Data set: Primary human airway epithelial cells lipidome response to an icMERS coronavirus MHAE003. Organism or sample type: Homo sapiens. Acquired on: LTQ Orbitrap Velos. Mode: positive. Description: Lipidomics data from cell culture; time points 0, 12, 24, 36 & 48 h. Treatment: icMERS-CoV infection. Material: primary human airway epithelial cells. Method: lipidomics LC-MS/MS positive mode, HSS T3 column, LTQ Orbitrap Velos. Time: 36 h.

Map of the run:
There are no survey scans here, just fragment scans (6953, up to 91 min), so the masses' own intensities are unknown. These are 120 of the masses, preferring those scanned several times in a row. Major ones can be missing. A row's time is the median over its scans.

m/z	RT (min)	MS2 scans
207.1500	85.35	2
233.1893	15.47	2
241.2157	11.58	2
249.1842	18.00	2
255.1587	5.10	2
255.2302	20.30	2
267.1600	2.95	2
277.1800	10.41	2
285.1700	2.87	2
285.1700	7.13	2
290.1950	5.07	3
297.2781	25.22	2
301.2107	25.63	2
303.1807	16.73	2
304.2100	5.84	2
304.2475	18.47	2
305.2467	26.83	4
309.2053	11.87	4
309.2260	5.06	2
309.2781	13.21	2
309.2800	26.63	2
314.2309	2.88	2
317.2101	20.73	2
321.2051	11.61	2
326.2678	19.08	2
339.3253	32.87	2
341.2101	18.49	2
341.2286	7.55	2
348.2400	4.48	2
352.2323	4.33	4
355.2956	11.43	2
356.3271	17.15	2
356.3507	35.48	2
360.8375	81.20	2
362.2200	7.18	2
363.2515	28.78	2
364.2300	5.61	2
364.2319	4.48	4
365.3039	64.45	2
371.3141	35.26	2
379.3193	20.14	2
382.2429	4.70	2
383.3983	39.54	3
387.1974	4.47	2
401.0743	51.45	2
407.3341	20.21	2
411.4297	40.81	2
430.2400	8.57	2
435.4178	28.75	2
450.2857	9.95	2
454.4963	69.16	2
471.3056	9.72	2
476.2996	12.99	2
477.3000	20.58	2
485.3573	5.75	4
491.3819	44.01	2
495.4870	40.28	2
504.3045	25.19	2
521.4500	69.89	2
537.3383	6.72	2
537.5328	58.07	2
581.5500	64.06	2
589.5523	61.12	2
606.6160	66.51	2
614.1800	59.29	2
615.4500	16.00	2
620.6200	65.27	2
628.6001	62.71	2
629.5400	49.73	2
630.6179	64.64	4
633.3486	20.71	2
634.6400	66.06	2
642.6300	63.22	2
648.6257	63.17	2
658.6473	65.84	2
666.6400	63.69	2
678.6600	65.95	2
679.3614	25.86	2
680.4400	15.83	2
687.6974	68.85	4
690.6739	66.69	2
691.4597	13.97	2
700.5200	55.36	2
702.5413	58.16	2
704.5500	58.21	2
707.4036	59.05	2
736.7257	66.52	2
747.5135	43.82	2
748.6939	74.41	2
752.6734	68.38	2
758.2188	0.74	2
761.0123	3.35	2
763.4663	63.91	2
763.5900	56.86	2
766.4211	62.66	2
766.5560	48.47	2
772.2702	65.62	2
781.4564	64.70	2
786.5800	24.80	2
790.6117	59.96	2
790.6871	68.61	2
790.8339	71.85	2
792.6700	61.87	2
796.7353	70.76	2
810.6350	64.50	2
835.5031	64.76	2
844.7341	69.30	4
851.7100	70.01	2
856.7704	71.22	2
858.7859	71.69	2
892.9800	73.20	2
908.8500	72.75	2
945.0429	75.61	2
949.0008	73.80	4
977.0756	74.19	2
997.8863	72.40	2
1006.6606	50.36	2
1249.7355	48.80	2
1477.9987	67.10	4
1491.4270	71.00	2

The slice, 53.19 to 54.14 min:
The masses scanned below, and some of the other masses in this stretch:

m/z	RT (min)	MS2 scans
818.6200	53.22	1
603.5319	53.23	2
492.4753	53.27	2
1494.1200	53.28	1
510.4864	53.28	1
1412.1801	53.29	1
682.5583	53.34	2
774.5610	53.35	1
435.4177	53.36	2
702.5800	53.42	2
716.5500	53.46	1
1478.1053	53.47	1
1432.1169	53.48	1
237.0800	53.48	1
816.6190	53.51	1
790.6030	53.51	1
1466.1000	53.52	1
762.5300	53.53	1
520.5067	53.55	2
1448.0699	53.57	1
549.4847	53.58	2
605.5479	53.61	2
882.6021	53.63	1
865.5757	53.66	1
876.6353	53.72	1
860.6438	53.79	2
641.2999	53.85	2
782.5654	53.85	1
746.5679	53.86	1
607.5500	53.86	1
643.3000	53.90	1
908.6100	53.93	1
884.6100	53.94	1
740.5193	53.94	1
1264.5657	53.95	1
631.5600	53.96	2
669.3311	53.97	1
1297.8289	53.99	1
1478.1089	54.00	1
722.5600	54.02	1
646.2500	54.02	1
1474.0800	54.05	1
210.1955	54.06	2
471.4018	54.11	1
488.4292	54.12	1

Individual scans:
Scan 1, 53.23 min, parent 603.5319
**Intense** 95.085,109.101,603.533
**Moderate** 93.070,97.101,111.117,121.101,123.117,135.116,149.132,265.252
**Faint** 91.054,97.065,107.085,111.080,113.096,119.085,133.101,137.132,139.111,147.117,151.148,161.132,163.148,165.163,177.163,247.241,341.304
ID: Ion C39H71O4+, likely [M+H-H2O]+ of C39H72O5; structure open. Likely class: Glycerolipids.
Annotated peaks: 603.533 precursor; 341.304 C21H41O3+; 265.252 C18H33O+; 247.241 C18H31+; 177.163 C13H21+; 165.163 C12H21+; 163.148 C12H19+; 161.132 C12H17+; 151.148 C11H19+; 149.132 C11H17+; 147.117 C11H15+; 139.111 C9H15O+; 137.132 C10H17+; 135.116 C10H15+; 133.101 C10H13+; 123.117 C9H15+; 121.101 C9H13+; 119.085 C9H11+; 113.096 C7H13O+; 111.117 C8H15+; 111.080 C7H11O+; 109.101 C8H13+; 107.085 C8H11+; 97.101 C7H13+; 97.065 C6H9O+; 95.085 C7H11+; 93.070 C7H9+; 91.054 C7H7+

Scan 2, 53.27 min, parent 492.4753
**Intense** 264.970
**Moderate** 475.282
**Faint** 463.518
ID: Composition C32H62NO2+; not identified further. A better scan would help confirm this. Some main peaks are unassigned, so the spectrum may be mixed.

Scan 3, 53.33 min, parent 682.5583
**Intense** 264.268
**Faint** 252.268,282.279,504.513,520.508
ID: Tentatively the lipid HexCer 34:1;O2 (C40H77NO8, [M+H-H2O]+).
Annotated peaks: 504.513 C34H66NO+ (loss of C6H10O6); 282.279 C18H36NO+; 264.268 C18H34N+; 252.268 C17H34N+

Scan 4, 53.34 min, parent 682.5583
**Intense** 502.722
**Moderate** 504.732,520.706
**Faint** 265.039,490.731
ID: Reads as inorganic or metal-containing ion. A better scan would help confirm this.

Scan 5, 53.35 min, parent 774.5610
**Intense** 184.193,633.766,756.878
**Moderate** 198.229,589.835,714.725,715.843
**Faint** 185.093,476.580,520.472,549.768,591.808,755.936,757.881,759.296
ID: Tentative composition C42H81NO9P+. Some main peaks are unassigned, so the spectrum may be mixed.

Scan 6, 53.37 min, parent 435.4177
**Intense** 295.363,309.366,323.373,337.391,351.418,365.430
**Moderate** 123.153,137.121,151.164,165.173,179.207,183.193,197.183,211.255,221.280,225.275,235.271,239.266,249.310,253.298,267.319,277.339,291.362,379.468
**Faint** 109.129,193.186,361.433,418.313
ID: Composition C29H55O2+; not identified further. A better scan would help confirm this. Some main peaks are unassigned, so the spectrum may be mixed.

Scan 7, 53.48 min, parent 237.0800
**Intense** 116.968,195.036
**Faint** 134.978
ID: Reads as inorganic or metal-containing ion.

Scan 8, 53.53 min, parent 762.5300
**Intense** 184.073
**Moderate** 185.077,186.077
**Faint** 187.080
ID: Ion C40H77NO10P+, likely [M+H]+ of C40H76NO10P; structure open.
Annotated peaks: 184.073 C5H15NO4P+

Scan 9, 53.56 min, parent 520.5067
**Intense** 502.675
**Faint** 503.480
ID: Composition C34H66NO2+; not identified further. Some main peaks are unassigned, so the spectrum may be mixed.

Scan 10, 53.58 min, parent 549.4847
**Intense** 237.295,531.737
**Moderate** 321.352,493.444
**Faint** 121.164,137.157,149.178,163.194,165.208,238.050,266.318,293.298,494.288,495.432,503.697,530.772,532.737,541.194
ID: Composition C35H65O4+; not identified further. A better scan would help confirm this.

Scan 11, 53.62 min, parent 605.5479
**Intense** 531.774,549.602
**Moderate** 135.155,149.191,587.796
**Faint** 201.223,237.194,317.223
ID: Composition C39H73O4+; not identified further. A better scan would help confirm this.

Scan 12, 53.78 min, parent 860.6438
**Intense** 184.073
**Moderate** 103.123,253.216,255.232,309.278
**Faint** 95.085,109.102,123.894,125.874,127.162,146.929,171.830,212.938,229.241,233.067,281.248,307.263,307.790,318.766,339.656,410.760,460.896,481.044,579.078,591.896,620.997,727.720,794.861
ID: By mass alone: 109.102 C8H13+, 103.123 C5H15N2+, 95.085 C7H11+. Formula: undetermined. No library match.

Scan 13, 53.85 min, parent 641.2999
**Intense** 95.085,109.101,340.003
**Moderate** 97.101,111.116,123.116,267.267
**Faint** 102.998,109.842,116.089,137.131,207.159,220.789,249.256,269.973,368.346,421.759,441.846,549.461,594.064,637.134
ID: By mass alone: 123.116 C9H15+, 111.116 C8H15+, 109.101 C8H13+, 97.101 C7H13+, 95.085 C7H11+. Formula: undetermined. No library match.

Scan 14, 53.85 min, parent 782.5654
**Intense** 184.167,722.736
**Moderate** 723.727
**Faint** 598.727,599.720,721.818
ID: Tentative composition C44H81NO8P+. Some main peaks are unassigned, so the spectrum may be mixed.

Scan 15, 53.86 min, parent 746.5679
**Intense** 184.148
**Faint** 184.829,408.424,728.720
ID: Tentative composition C41H81NO8P+. Some main peaks are unassigned, so the spectrum may be mixed.

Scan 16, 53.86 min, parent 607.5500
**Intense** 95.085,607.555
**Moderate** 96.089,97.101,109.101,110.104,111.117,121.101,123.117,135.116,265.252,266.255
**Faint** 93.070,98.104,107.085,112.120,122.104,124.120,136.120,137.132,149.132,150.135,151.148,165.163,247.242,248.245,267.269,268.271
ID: By mass alone: 165.163 C12H21+, 151.148 C11H19+, 149.132 C11H17+, 137.132 C10H17+, 135.116 C10H15+, 123.117 C9H15+, 121.101 C9H13+, 111.117 C8H15+, 109.101 C8H13+, 107.085 C8H11+, 97.101 C7H13+, 95.085 C7H11+, 93.070 C7H9+. Formula: undetermined. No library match.

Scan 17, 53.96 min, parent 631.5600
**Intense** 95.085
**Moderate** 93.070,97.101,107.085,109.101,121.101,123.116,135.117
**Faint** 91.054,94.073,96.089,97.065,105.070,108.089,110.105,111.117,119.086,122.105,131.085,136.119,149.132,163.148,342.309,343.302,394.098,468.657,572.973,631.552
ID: Tentative composition C41H75O4+.
Annotated peaks: 163.148 C12H19+; 149.132 C11H17+; 135.117 C10H15+; 131.085 C10H11+; 123.116 C9H15+; 121.101 C9H13+; 119.086 C9H11+; 111.117 C8H15+; 109.101 C8H13+; 107.085 C8H11+; 105.070 C8H9+; 97.101 C7H13+; 97.065 C6H9O+; 95.085 C7H11+; 93.070 C7H9+; 91.054 C7H7+

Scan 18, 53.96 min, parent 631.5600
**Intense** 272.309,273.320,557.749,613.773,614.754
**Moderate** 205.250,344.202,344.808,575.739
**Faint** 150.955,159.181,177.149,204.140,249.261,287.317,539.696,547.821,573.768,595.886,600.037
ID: Tentative composition C41H75O4+. A better scan would help confirm this. Some main peaks are unassigned, so the spectrum may be mixed.

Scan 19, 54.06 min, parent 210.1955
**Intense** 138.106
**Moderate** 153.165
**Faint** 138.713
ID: Composition C12H24N3+; not identified further. A better scan would help confirm this. Some main peaks are unassigned, so the spectrum may be mixed.

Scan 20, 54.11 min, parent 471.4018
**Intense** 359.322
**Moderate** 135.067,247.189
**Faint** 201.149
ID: Composition C28H55O5+; not identified further. A better scan would help confirm this. Some main peaks are unassigned, so the spectrum may be mixed.

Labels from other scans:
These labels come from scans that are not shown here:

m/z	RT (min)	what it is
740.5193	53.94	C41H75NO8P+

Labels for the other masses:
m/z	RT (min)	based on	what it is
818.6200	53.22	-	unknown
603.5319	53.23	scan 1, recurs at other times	probably C39H72O5 [M+H-H2O]+ (perhaps background, or a peak's tail)
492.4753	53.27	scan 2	probably C32H62NO2+ (the spectrum may be mixed)
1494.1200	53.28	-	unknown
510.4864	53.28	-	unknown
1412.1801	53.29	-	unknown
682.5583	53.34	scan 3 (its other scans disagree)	tentatively HexCer 34:1;O2, C40H77NO8 [M+H-H2O]+
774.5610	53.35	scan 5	tentatively C42H81NO9P+ (the spectrum may be mixed)
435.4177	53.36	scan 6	probably C29H55O2+ (the spectrum may be mixed)
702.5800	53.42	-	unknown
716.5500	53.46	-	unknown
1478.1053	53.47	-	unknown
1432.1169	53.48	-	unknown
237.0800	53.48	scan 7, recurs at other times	probably an inorganic or metal-containing ion (perhaps background, or a peak's tail)
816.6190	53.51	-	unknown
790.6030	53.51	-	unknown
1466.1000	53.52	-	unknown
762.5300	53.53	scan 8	probably C40H76NO10P [M+H]+
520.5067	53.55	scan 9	probably C34H66NO2+ (the spectrum may be mixed)
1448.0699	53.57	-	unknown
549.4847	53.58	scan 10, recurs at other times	probably C35H65O4+ (perhaps background, or a peak's tail)
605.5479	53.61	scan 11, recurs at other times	probably C39H73O4+ (perhaps background, or a peak's tail)
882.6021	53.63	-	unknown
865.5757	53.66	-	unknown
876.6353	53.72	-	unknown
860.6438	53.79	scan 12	unknown
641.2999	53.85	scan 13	unknown
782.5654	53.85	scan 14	tentatively C44H81NO8P+ (the spectrum may be mixed)
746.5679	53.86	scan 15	tentatively C41H81NO8P+ (the spectrum may be mixed)
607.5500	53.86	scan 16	unknown
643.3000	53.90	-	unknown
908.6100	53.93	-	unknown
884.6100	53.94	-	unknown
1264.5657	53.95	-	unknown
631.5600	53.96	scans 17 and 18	tentatively C41H75O4+
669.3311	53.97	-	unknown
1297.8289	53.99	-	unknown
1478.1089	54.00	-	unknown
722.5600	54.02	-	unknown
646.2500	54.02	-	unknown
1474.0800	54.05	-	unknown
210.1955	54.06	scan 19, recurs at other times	probably C12H24N3+ (the spectrum may be mixed) (perhaps background, or a peak's tail)
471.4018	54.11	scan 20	probably C28H55O5+ (the spectrum may be mixed)
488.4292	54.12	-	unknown